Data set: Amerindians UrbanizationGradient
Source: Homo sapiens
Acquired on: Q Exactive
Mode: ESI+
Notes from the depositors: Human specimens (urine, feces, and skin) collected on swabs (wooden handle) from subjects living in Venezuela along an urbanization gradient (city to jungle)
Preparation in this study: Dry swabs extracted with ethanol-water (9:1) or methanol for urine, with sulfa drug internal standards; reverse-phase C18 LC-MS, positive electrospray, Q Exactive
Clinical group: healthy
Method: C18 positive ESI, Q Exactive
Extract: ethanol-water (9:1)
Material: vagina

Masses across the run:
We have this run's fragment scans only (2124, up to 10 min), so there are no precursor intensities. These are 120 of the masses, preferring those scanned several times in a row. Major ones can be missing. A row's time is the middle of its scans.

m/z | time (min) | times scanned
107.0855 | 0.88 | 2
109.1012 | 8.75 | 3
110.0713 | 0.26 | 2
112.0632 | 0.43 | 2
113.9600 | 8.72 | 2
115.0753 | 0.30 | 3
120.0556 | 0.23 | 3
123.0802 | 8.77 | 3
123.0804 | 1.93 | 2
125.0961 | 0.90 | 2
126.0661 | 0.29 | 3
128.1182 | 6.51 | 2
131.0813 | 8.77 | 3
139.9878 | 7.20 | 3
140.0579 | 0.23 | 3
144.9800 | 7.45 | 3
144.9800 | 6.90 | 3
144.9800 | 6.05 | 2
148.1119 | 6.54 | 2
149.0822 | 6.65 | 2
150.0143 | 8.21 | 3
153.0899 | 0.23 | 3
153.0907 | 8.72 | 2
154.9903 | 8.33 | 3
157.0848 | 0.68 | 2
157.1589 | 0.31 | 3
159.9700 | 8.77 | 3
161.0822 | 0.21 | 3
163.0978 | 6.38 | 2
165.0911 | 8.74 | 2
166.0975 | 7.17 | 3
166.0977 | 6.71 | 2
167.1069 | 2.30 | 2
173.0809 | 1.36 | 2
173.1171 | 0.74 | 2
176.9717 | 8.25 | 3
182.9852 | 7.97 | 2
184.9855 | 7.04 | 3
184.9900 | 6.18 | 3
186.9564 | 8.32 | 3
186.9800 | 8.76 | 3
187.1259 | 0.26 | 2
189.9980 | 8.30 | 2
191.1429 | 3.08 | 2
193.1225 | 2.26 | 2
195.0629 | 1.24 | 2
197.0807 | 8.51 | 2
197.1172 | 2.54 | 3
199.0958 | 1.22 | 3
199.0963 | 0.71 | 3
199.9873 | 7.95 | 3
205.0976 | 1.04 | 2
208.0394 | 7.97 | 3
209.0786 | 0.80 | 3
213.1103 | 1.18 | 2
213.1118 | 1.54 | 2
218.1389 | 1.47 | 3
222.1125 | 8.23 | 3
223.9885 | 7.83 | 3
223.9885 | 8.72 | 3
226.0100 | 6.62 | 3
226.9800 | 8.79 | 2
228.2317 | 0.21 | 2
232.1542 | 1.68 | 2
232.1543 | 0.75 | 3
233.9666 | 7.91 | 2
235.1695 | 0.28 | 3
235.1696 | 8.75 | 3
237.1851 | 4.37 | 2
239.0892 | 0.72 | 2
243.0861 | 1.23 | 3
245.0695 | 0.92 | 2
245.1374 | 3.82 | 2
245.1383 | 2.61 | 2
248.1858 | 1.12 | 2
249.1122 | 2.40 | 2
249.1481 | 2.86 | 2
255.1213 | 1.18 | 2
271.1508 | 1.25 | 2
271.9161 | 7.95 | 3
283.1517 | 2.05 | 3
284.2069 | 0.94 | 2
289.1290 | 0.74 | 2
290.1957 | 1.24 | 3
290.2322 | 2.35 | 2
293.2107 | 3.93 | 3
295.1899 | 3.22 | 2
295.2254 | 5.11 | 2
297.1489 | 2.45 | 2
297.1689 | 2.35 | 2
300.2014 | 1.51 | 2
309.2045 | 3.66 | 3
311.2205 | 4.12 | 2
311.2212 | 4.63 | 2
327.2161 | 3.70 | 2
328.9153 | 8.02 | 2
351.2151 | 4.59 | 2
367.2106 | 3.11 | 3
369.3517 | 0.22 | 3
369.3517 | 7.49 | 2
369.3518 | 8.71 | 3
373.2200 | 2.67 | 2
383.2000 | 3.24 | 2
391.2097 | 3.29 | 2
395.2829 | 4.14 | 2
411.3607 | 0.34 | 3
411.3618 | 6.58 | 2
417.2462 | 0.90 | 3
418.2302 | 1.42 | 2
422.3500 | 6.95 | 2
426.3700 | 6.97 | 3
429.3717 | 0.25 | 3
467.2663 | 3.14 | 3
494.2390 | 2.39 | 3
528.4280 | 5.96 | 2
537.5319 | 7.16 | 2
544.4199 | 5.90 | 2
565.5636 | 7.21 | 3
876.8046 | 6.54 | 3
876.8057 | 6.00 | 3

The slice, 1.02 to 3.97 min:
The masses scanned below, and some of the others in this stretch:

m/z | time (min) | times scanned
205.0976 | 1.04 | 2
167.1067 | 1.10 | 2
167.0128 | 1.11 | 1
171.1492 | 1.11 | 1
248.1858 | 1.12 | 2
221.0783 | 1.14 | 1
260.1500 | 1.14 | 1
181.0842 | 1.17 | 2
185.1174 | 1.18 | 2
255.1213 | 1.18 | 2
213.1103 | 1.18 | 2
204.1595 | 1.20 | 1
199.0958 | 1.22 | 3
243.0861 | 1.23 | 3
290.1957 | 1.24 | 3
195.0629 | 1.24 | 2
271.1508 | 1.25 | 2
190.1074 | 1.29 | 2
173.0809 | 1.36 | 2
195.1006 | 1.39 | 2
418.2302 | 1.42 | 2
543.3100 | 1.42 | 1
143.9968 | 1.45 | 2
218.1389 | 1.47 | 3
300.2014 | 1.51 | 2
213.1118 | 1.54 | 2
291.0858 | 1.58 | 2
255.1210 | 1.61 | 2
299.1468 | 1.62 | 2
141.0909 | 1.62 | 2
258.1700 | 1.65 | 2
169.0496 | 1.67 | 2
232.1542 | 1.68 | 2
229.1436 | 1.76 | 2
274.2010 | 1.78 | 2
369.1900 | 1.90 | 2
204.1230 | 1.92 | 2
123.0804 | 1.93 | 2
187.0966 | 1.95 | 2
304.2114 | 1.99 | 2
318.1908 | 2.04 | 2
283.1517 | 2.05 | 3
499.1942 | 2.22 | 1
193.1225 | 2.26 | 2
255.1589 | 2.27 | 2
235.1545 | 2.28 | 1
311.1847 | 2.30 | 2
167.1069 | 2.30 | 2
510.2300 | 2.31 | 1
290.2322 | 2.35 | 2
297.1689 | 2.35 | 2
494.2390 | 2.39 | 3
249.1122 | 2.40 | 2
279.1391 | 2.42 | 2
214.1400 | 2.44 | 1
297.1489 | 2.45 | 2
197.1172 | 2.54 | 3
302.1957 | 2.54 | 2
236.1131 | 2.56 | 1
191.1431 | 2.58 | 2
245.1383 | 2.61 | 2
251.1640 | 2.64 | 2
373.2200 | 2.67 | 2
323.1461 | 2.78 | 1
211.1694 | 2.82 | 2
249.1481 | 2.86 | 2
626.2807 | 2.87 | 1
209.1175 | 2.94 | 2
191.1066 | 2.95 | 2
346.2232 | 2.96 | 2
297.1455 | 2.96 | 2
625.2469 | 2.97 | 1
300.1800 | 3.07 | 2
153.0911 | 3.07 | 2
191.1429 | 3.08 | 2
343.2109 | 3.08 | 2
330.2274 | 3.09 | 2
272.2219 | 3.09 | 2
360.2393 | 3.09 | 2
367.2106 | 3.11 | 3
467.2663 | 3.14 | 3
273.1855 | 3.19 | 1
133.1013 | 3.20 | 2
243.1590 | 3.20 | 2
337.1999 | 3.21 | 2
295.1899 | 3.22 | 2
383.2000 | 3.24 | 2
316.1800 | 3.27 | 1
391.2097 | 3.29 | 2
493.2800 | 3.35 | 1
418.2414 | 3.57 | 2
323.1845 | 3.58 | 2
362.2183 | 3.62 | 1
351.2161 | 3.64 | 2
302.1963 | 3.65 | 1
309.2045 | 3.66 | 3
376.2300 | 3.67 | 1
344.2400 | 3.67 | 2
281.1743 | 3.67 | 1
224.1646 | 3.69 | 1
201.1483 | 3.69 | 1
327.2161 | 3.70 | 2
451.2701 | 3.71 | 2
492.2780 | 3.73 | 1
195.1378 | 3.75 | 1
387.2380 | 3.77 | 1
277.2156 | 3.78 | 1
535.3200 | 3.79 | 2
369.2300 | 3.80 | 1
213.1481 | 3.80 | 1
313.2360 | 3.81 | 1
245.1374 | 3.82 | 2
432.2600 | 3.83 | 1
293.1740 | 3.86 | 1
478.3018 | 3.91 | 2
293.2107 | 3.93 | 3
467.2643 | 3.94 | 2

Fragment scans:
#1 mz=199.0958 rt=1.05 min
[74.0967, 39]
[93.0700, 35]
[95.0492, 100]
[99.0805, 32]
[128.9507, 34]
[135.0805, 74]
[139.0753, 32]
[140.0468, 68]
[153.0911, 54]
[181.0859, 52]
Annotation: Ion C10H15O4+, likely [M+H]+ of C10H14O4; structure open. This scan alone may not settle the call.
Chance of each structure for C10H14O4 [M+H]+:
  1-(2-methyl-5-oxooxolan-2-yl)pentane-1,4-dione, CC(=O)CCC(=O)C1(C)CCC(=O)O1 (0.16)
  CC1C2OC3(C)CC(=O)C1CC3(O)O2 (0.04)
  decane-2,3,8,9-tetrone, CC(=O)C(=O)CCCCC(=O)C(C)=O (0.03)
  2-(3-carboxy-2-hydroxypropyl)-3-methyl-2-cyclopentenone, CC1=C(CC(O)CC(=O)O)C(=O)CC1 (0.03)
  something else (0.74)
Peak assignments:
  93.0700 C7H9+
  95.0492 C6H7O+
  99.0805 C6H11O+
  139.0753 C8H11O2+ (loss of C2H4O2)
  140.0468 C7H8O3+•
  153.0911 C9H13O2+ (loss of CH2O2)
  181.0859 C10H13O3+ (loss of H2O)

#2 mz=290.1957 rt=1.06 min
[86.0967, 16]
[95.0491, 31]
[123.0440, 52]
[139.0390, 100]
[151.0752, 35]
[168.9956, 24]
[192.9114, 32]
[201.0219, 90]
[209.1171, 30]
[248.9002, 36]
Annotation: By mass alone: 86.0967 C5H12N+. No formula scored well. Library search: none.

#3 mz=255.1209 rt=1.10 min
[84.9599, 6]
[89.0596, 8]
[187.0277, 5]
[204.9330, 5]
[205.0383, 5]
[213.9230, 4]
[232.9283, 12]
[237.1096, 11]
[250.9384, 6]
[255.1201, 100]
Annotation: Mass differences fit H2O to 237.1096. By mass alone: 89.0596 C4H9O2+. No formula scored well. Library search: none.

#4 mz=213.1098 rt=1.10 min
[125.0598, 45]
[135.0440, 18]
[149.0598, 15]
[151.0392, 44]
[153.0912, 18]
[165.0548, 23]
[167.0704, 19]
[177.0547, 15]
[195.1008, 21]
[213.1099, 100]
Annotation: Ion formula probably C9H18NaO4+. This spectrum alone may not be enough to confirm it.

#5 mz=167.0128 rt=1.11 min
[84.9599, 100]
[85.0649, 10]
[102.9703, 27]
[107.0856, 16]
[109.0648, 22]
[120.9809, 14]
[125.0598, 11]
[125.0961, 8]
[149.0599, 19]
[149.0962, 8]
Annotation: Reads as calcium adduct ion (CaC5H7N2O2+).

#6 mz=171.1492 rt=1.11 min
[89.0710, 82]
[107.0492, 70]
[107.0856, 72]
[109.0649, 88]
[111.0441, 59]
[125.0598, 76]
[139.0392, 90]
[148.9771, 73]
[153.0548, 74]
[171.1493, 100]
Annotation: Ion formula probably C9H19N2O+. This scan alone may not settle the call. Much of the strong signal is not assigned to this ion.

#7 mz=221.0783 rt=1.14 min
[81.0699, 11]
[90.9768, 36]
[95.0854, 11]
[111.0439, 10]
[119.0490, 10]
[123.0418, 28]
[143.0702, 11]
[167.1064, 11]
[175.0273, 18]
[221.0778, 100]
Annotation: Ion formula probably C10H14NaO4+. This spectrum alone may not be enough to confirm it.
Chance of each structure for C10H14O4 [M+Na]+:
  Guaifenesin, COc1ccccc1OCC(O)CO (0.11)
  something else (0.89)
Peak assignments:
  81.0699 C6H9+
  95.0854 C7H11+
  111.0439 C6H7O2+
  119.0490 C8H7O+
  123.0418 C5H8NaO2+ (loss of C5H6O2)
  143.0702 C7H11O3+ (loss of C3H3NaO)
  221.0778 precursor

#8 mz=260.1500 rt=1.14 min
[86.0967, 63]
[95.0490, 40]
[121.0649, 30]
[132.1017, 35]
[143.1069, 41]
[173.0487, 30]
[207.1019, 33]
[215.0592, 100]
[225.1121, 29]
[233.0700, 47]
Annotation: Ion formula probably C12H22NO5+. This scan alone may not settle the call.
Peak assignments:
  95.0490 C6H7O+
  121.0649 C8H9O+
  143.1069 C8H15O2+
  207.1019 C12H15O3+ (loss of 2 H2O + NH3)
  225.1121 C12H17O4+ (loss of H2O + NH3)

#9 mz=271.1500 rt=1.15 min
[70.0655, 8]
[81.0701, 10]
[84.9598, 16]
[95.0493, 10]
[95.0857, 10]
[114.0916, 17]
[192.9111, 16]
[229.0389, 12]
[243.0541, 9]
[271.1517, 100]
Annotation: By mass alone: 95.0857 C7H11+, 81.0701 C6H9+, 70.0655 C4H8N+. No formula scored well. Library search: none.

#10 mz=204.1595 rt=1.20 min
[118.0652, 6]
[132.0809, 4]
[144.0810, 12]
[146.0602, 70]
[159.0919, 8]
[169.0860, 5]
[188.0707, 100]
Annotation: Composition C10H22NO3+; not identified further. This scan alone may not settle the call. Much of the strong signal is not assigned to this ion.

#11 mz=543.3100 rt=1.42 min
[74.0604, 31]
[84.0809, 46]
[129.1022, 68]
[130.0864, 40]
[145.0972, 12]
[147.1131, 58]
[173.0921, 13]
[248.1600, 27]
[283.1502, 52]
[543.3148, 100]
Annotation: Ion formula probably C24H43N6O8+.
Peak assignments:
  74.0604 C3H8NO+
  84.0809 C5H10N+
  129.1022 C6H13N2O+
  130.0864 C6H12NO2+
  145.0972 C6H13N2O2+
  147.1131 C6H15N2O2+
  173.0921 C7H13N2O3+
  248.1600 C10H22N3O4+
  543.3148 precursor

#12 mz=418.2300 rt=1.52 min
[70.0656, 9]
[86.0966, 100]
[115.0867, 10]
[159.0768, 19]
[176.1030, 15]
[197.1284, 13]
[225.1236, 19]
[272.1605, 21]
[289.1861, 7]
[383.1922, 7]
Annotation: Ion C17H32N5O7+, likely [M+H]+ of C17H31N5O7; structure open.
Peak assignments:
  70.0656 C4H8N+
  86.0966 C5H12N+
  115.0867 C5H11N2O+
  159.0768 C6H11N2O3+
  176.1030 C6H14N3O3+
  197.1284 C10H17N2O2+
  225.1236 C11H17N2O3+
  272.1605 C12H22N3O4+
  289.1861 C12H25N4O4+
  383.1922 C17H27N4O6+ (loss of H2O + NH3)

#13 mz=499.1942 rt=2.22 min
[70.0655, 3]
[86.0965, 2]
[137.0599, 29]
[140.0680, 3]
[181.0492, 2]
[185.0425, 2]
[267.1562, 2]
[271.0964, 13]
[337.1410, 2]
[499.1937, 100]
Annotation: By mass alone: 86.0965 C5H12N+, 70.0655 C4H8N+. No formula scored well. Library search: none.

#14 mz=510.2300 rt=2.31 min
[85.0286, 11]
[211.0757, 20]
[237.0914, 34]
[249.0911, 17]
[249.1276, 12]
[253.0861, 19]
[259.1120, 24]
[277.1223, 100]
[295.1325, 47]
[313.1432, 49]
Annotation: Ion C25H36NO10+, likely [M+NH4]+ of C25H32O10; structure open.
Peak assignments:
  85.0286 C4H5O2+
  211.0757 C14H11O2+
  237.0914 C16H13O2+
  249.0911 C17H13O2+
  249.1276 C18H17O+
  253.0861 C16H13O3+
  259.1120 C19H15O+
  277.1223 C19H17O2+
  313.1432 C19H21O4+

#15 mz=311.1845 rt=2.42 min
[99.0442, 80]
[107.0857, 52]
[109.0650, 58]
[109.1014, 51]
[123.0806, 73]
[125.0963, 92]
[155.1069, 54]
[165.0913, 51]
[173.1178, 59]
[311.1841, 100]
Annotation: Ion formula probably C17H27O5+.
Peak assignments:
  99.0442 C5H7O2+
  107.0857 C8H11+
  109.0650 C7H9O+
  109.1014 C8H13+
  155.1069 C9H15O2+
  165.0913 C10H13O2+
  173.1178 C9H17O3+
  311.1841 precursor

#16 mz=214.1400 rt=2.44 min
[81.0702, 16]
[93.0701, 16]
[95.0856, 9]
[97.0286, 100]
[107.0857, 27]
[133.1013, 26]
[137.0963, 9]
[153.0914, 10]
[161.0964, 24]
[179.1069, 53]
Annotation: No formula scored well. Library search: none.

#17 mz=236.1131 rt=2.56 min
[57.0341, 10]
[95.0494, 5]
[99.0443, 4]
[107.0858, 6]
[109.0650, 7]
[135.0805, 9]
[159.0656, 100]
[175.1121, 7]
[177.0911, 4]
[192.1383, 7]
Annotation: Composition C9H18NO6+; not identified further.
Peak assignments:
  57.0341 C3H5O+
  95.0494 C6H7O+
  99.0443 C5H7O2+
  107.0858 C8H11+
  109.0650 C7H9O+
  159.0656 C7H11O4+ (loss of C2H7NO2)

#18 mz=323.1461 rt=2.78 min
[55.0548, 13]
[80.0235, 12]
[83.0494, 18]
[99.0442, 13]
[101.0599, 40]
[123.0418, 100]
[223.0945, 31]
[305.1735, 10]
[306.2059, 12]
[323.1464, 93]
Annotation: Ion C15H24NaO6+, likely [M+Na]+ of C15H24O6; structure open.
Peak assignments:
  55.0548 C4H7+
  83.0494 C5H7O+
  99.0442 C5H7O2+
  101.0599 C5H9O2+
  123.0418 C5H8NaO2+
  223.0945 C10H16NaO4+
  323.1464 precursor

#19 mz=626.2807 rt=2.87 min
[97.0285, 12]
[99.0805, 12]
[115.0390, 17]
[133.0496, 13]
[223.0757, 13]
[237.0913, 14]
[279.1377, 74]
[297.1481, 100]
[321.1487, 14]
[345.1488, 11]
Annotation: Ion C30H44NO13+, likely [M+NH4]+ of C30H40O13; structure open.
Peak assignments:
  97.0285 C5H5O2+
  99.0805 C6H11O+
  115.0390 C5H7O3+
  133.0496 C5H9O4+
  223.0757 C15H11O2+
  237.0913 C16H13O2+
  279.1377 C19H19O2+
  297.1481 C19H21O3+
  321.1487 C21H21O3+

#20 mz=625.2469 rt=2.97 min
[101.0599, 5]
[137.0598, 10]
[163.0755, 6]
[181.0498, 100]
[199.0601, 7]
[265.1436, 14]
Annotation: Ion C30H41O14+, likely [M+H]+ of C30H40O14; structure open.
Chance of each structure for C30H40O14 [M+H]+:
  COc1cc(C(=O)OCC2OC(OC3CC4(C)COC(C)(C3)C4(O)C=CC(C)=CC(=O)O)C(O)C(O)C2O)cc(OC)c1O (0.22)
  something else (0.78)
Peak assignments:
  101.0599 C5H9O2+
  137.0598 C8H9O2+
  163.0755 C10H11O2+
  181.0498 C9H9O4+
  199.0601 C9H11O5+
  265.1436 C15H21O4+

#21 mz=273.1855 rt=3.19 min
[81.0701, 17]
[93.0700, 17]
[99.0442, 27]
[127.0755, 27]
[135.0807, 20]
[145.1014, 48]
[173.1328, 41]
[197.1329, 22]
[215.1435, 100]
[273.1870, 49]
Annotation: Composition C18H25O2+; not identified further. Another ion of the same compound would help confirm this.
Peak assignments:
  81.0701 C6H9+
  93.0700 C7H9+
  99.0442 C5H7O2+
  127.0755 C7H11O2+
  145.1014 C11H13+
  173.1328 C13H17+
  197.1329 C15H17+ (loss of C3H8O2)
  215.1435 C15H19O+ (loss of C3H6O)
  273.1870 precursor

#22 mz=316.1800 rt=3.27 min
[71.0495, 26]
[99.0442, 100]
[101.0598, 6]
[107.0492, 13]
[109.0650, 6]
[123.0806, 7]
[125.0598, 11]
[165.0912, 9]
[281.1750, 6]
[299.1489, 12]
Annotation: By mass alone: 109.0650 C7H9O+, 101.0598 C5H9O2+, 71.0495 C4H7O+. No formula scored well. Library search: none.

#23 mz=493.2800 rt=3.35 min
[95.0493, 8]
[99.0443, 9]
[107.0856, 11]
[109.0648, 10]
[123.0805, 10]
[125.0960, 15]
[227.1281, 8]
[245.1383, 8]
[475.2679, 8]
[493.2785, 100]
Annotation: Ion formula probably C27H41O8+. Another ion of the same compound would help confirm this.
Peak assignments:
  95.0493 C6H7O+
  99.0443 C5H7O2+
  107.0856 C8H11+
  109.0648 C7H9O+
  227.1281 C12H19O4+
  245.1383 C12H21O5+
  475.2679 C27H39O7+ (loss of H2O)
  493.2785 precursor

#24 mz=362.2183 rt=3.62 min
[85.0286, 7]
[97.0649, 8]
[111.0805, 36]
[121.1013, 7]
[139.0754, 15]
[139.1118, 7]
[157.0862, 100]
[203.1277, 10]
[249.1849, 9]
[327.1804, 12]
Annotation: Ion C17H32NO7+, likely [M+NH4]+ of C17H28O7; structure open.
Chance of each structure for C17H28O7 [M+NH4]+:
  Monic acid A, CC(=CC(=O)O)CC1OCC(CC2OC2C(C)C(C)O)C(O)C1O (0.28)
  something else (0.72)
Peak assignments:
  85.0286 C4H5O2+
  97.0649 C6H9O+
  111.0805 C7H11O+
  139.0754 C8H11O2+
  139.1118 C9H15O+
  157.0862 C8H13O3+
  203.1277 C10H19O4+
  249.1849 C16H25O2+
  327.1804 C17H27O6+ (loss of H2O + NH3)

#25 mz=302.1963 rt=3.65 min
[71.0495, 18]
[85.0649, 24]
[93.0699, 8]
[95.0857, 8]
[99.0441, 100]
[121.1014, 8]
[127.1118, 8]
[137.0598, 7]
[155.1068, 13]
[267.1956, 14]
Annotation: Ion C15H28NO5+, likely [M+NH4]+ of C15H24O5; structure open.
Peak assignments:
  71.0495 C4H7O+
  85.0649 C5H9O+
  93.0699 C7H9+
  95.0857 C7H11+
  99.0441 C5H7O2+
  127.1118 C8H15O+
  137.0598 C8H9O2+
  155.1068 C9H15O2+

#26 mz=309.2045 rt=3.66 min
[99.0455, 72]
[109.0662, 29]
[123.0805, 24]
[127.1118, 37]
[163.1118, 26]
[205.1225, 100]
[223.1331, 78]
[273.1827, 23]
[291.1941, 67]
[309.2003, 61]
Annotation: Mass differences fit H2O to 291.1941, 2 H2O to 273.1827. No formula scored well. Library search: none.

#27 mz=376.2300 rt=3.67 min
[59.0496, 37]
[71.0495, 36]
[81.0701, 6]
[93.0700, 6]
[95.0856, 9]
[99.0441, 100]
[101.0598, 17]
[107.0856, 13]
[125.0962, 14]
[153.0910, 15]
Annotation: Tentative formulas, best first: C16H35NNaO7+ 0.65; C22H34NO2S+ 0.34. If right, neutral C16H35NO7, [M+Na]+. Under C16H35NNaO7+: assigned product ions: 153.0910 C9H13O2+, 107.0856 C8H11+, 101.0598 C5H9O2+, 99.0441 C5H7O2+, 95.0856 C7H11+, 93.0700 C7H9+, 81.0701 C6H9+, 71.0495 C4H7O+, 59.0496 C3H7O+. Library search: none.

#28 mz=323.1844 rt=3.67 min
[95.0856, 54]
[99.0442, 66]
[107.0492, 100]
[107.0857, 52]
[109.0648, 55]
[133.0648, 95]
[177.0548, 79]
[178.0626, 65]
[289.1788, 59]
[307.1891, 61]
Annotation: Composition C18H27O5+; not identified further. This scan alone may not settle the call.
Peak assignments:
  95.0856 C7H11+
  99.0442 C5H7O2+
  107.0492 C7H7O+
  107.0857 C8H11+
  109.0648 C7H9O+
  133.0648 C9H9O+
  177.0548 C10H9O3+
  178.0626 C10H10O3+•

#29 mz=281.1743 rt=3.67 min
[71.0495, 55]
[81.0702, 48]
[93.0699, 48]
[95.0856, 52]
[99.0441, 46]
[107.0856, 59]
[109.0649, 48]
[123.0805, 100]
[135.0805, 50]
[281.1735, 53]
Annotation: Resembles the [M+H]+ spectrum of Jasmonic acid (CCC=CCC1C(=O)CCC1CC(=O)O, m/z 211.1329); the precursor differs by +C4H6O. Ion C16H25O4+, neutral C16H24O4. The link is tentative.
Peak assignments:
  71.0495 C4H7O+
  81.0702 C6H9+
  93.0699 C7H9+
  95.0856 C7H11+
  99.0441 C5H7O2+
  107.0856 C8H11+
  109.0649 C7H9O+
  281.1735 precursor

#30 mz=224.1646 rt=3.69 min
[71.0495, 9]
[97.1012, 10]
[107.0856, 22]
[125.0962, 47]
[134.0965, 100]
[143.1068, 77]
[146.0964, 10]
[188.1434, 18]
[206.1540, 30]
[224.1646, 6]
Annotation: Composition C13H22NO2+; not identified further.
Peak assignments:
  71.0495 C4H7O+
  97.1012 C7H13+
  107.0856 C8H11+
  134.0965 C9H12N+ (loss of C4H10O2)
  143.1068 C8H15O2+ (loss of C5H7N)
  146.0964 C10H12N+
  188.1434 C13H18N+ (loss of 2 H2O)
  206.1540 C13H20NO+ (loss of H2O)
  224.1646 precursor

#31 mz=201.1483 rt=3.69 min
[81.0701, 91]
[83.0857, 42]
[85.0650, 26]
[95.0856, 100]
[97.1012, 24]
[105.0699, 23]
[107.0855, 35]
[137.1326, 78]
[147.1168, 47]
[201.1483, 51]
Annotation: Level 3: related to FA 12:2;O2, with -CO (-27.9949 Da). That gives C11H20O3 ([M+H]+). The scaffold is a hypothesis.
Peak assignments:
  81.0701 C6H9+
  83.0857 C6H11+
  85.0650 C5H9O+
  95.0856 C7H11+
  105.0699 C8H9+
  107.0855 C8H11+
  137.1326 C10H17+ (loss of CH2O2 + H2O)
  147.1168 C11H15+ (loss of 3 H2O)
  201.1483 precursor

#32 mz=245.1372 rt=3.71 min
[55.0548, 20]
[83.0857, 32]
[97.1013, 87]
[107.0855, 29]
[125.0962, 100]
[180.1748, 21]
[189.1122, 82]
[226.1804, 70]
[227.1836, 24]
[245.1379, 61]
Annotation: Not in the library, but it fragments like Diethyl 2-methyl-3-oxosuccinate (CCOC(=O)C(=O)C(C)C(=O)OCC) offset by +42.0470 = +C3H6. Likely C12H20O5, observed as [M+H]+. Treat the relationship as a lead only.
Peak assignments:
  55.0548 C4H7+
  83.0857 C6H11+
  97.1013 C7H13+
  107.0855 C8H11+
  189.1122 C9H17O4+ (loss of C3H4O)
  245.1379 precursor

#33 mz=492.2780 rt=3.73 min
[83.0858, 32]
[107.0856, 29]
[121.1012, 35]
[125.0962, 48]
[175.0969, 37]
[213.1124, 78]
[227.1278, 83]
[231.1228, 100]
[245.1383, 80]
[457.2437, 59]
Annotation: Ion C23H42NO10+, likely [M+NH4]+ of C23H38O10; structure open.
Peak assignments:
  83.0858 C6H11+
  107.0856 C8H11+
  175.0969 C8H15O4+
  213.1124 C11H17O4+
  227.1278 C12H19O4+
  231.1228 C11H19O5+
  245.1383 C12H21O5+
  457.2437 C23H37O9+ (loss of H2O + NH3)

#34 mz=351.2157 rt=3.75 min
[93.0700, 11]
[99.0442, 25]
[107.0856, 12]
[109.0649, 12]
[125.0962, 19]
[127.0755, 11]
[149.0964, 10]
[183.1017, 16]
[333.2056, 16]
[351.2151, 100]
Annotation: Composition C20H31O5+; not identified further.
Peak assignments:
  93.0700 C7H9+
  99.0442 C5H7O2+
  107.0856 C8H11+
  109.0649 C7H9O+
  127.0755 C7H11O2+
  149.0964 C10H13O+
  183.1017 C10H15O3+
  333.2056 C20H29O4+ (loss of H2O)
  351.2151 precursor

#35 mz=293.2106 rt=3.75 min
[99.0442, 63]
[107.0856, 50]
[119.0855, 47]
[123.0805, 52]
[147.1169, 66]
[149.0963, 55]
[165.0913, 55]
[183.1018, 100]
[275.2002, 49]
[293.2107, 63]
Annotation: Composition C18H29O3+; not identified further.
Peak assignments:
  99.0442 C5H7O2+
  107.0856 C8H11+
  119.0855 C9H11+
  147.1169 C11H15+
  149.0963 C10H13O+
  165.0913 C10H13O2+
  183.1018 C10H15O3+
  275.2002 C18H27O2+ (loss of H2O)
  293.2107 precursor

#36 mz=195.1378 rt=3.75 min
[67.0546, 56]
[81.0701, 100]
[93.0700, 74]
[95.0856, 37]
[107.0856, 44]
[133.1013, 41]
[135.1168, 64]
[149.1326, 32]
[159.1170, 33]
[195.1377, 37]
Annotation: Composition C12H19O2+; not identified further.
Peak assignments:
  67.0546 C5H7+
  81.0701 C6H9+
  93.0700 C7H9+
  95.0856 C7H11+
  107.0856 C8H11+ (loss of C4H8O2)
  135.1168 C10H15+ (loss of C2H4O2)
  149.1326 C11H17+ (loss of CH2O2)
  159.1170 C12H15+ (loss of 2 H2O)
  195.1377 precursor

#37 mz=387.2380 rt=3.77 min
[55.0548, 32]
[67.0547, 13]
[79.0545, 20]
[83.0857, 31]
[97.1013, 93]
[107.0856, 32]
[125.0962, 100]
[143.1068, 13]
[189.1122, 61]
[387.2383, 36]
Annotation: Composition C20H35O7+; not identified further.
Peak assignments:
  55.0548 C4H7+
  67.0547 C5H7+
  79.0545 C6H7+
  83.0857 C6H11+
  97.1013 C7H13+
  107.0856 C8H11+
  143.1068 C8H15O2+
  189.1122 C9H17O4+
  387.2383 precursor

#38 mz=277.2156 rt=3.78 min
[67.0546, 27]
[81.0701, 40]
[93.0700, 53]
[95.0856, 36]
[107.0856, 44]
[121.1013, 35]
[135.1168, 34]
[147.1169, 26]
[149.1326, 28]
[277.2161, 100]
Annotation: Composition C18H29O2+; not identified further.
Peak assignments:
  67.0546 C5H7+
  81.0701 C6H9+
  93.0700 C7H9+
  95.0856 C7H11+
  107.0856 C8H11+
  135.1168 C10H15+
  147.1169 C11H15+
  149.1326 C11H17+
  277.2161 precursor

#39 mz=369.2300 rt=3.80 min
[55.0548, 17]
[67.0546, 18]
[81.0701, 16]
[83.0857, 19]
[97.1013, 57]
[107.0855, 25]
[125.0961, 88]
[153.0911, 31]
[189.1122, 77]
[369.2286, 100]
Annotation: Composition C20H33O6+; not identified further.
Peak assignments:
  55.0548 C4H7+
  67.0546 C5H7+
  81.0701 C6H9+
  83.0857 C6H11+
  97.1013 C7H13+
  107.0855 C8H11+
  153.0911 C9H13O2+
  189.1122 C9H17O4+
  369.2286 precursor

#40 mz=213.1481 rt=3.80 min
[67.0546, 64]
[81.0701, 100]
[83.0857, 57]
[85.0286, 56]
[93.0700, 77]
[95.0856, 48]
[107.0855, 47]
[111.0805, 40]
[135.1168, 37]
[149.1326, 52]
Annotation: Composition C12H21O3+; not identified further.
Peak assignments:
  67.0546 C5H7+
  81.0701 C6H9+
  83.0857 C6H11+
  85.0286 C4H5O2+
  93.0700 C7H9+
  95.0856 C7H11+
  107.0855 C8H11+
  111.0805 C7H11O+
  135.1168 C10H15+ (loss of C2H6O3)
  149.1326 C11H17+ (loss of CH2O2 + H2O)

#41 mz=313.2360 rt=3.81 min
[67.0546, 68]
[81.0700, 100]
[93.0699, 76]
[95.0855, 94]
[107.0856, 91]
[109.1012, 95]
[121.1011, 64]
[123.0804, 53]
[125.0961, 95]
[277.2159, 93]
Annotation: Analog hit: FA 18:3;O | [M+H]+ | delta +18.0106 | +H2O. Ion formula C18H33O4+. The scaffold is a hypothesis.
Peak assignments:
  67.0546 C5H7+
  81.0700 C6H9+
  93.0699 C7H9+
  95.0855 C7H11+
  107.0856 C8H11+
  109.1012 C8H13+
  277.2159 C18H29O2+ (loss of 2 H2O)

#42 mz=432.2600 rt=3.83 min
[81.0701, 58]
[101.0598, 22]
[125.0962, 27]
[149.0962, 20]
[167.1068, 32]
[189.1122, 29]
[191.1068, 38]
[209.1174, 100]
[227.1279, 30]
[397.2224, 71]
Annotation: Ion C21H38NO8+, likely [M+NH4]+ of C21H34O8; structure open.
Peak assignments:
  81.0701 C6H9+
  101.0598 C5H9O2+
  149.0962 C10H13O+
  167.1068 C10H15O2+
  189.1122 C9H17O4+
  191.1068 C12H15O2+
  209.1174 C12H17O3+
  227.1279 C12H19O4+
  397.2224 C21H33O7+ (loss of H2O + NH3)

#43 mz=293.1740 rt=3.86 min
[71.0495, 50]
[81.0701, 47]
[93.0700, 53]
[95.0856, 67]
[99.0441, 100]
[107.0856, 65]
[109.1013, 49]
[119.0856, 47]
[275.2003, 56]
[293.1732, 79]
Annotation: Composition C17H25O4+; not identified further.
Peak assignments:
  71.0495 C4H7O+
  81.0701 C6H9+
  93.0700 C7H9+
  95.0856 C7H11+
  99.0441 C5H7O2+
  107.0856 C8H11+
  109.1013 C8H13+
  119.0856 C9H11+
  293.1732 precursor

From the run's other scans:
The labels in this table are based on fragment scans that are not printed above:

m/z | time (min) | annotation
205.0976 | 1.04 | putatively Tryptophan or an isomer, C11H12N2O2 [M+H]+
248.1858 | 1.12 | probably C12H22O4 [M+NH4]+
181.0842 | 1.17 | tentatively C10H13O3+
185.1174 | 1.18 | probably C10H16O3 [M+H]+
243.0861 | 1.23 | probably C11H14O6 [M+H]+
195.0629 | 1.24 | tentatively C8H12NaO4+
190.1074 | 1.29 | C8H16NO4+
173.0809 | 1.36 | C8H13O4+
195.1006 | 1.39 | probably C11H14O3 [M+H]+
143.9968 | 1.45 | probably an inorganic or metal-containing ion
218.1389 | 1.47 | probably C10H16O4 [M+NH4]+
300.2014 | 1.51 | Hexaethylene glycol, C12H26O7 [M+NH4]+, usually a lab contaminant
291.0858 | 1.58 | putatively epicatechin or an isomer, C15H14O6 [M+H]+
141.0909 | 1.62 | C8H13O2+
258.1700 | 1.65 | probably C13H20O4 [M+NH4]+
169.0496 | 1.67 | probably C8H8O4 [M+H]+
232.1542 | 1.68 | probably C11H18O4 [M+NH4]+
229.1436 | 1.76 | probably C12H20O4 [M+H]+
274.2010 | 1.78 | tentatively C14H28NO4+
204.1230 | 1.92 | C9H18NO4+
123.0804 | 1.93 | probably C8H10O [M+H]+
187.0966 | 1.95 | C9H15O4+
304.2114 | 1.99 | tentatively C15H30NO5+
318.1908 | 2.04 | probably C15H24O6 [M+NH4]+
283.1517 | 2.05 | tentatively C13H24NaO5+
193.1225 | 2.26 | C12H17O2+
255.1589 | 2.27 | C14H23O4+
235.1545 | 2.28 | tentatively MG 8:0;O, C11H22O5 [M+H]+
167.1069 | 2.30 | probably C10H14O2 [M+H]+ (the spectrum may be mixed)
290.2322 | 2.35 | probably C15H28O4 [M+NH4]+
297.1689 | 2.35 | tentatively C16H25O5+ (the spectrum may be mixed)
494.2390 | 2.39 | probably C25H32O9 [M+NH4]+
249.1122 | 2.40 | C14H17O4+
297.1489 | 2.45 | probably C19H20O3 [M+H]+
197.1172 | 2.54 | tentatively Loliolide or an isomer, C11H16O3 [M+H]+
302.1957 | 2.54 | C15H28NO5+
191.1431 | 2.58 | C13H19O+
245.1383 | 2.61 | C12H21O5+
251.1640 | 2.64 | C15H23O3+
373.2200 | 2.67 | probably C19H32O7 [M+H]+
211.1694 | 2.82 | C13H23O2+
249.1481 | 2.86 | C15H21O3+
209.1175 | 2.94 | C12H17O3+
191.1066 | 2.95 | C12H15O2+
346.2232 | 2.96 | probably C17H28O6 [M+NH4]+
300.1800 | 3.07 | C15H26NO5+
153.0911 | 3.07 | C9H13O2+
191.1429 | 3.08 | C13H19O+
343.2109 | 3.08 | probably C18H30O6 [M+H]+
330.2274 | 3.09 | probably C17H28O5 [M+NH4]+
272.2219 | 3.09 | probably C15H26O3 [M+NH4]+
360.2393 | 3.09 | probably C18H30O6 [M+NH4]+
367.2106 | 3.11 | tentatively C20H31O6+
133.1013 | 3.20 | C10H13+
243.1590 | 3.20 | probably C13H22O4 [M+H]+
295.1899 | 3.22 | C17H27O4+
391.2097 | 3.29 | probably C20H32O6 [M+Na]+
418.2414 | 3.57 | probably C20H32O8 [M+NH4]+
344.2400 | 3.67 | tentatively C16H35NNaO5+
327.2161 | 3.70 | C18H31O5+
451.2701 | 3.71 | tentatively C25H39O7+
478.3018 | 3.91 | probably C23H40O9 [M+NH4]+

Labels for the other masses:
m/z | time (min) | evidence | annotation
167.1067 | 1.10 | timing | probably [M+H-H2O]+ of the molecule that gives 185.1174 (C10H16O3)
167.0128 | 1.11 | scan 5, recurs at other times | probably a calcium adduct ion (perhaps background, or a peak's tail)
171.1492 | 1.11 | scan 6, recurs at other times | tentatively C9H19N2O+ (the spectrum may be mixed) (perhaps background, or a peak's tail)
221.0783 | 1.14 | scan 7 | tentatively C10H14NaO4+
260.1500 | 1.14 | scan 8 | tentatively C12H22NO5+
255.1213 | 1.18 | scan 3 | no label
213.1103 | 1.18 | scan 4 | tentatively C9H18NaO4+
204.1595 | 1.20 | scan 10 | probably C10H22NO3+ (the spectrum may be mixed)
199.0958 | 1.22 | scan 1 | probably C10H14O4 [M+H]+
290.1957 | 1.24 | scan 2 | no label
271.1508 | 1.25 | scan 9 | no label
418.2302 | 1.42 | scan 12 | probably C17H31N5O7 [M+H]+
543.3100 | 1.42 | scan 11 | tentatively C24H43N6O8+
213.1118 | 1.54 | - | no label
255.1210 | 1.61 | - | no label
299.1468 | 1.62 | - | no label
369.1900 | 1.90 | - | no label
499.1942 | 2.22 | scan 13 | no label
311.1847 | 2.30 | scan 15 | tentatively C17H27O5+
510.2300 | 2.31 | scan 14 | probably C25H32O10 [M+NH4]+
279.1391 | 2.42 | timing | probably [M+H-H2O]+ of the molecule that gives 297.1489 (C19H20O3)
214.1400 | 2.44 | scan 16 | no label
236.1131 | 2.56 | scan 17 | C9H18NO6+
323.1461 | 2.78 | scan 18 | probably C15H24O6 [M+Na]+
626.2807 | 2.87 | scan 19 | probably C30H40O13 [M+NH4]+
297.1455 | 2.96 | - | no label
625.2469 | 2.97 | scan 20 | probably C30H40O14 [M+H]+
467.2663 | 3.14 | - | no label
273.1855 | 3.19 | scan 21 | probably C18H25O2+
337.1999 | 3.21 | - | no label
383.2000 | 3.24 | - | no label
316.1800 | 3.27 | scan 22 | no label
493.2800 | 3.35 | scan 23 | tentatively C27H41O8+
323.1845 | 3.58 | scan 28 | probably C18H27O5+
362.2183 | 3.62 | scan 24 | probably C17H28O7 [M+NH4]+
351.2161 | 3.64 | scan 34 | C20H31O5+
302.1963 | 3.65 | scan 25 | probably C15H24O5 [M+NH4]+
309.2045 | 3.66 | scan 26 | no label
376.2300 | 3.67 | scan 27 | no label
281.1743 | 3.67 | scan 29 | probably C16H24O4 [M+H]+
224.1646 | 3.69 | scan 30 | C13H22NO2+
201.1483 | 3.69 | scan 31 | probably C11H20O3 [M+H]+
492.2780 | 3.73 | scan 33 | probably C23H38O10 [M+NH4]+
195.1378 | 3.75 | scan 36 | C12H19O2+
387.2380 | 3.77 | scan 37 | C20H35O7+
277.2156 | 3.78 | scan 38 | C18H29O2+
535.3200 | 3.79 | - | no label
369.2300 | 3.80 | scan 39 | C20H33O6+
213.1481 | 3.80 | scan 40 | C12H21O3+
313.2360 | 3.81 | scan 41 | C18H33O4+
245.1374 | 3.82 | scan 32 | probably C12H20O5 [M+H]+
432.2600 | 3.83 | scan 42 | probably C21H34O8 [M+NH4]+
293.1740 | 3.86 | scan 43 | C17H25O4+
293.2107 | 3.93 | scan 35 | C18H29O3+
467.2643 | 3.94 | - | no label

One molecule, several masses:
- At 1.18 min, 2 masses probably come from one molecule, C10H16O3: 185.1174 [M+H]+ and 167.1067 [M+H-H2O]+.
- At 2.45 min, 2 masses probably come from one molecule, C19H20O3: 297.1489 [M+H]+ and 279.1391 [M+H-H2O]+.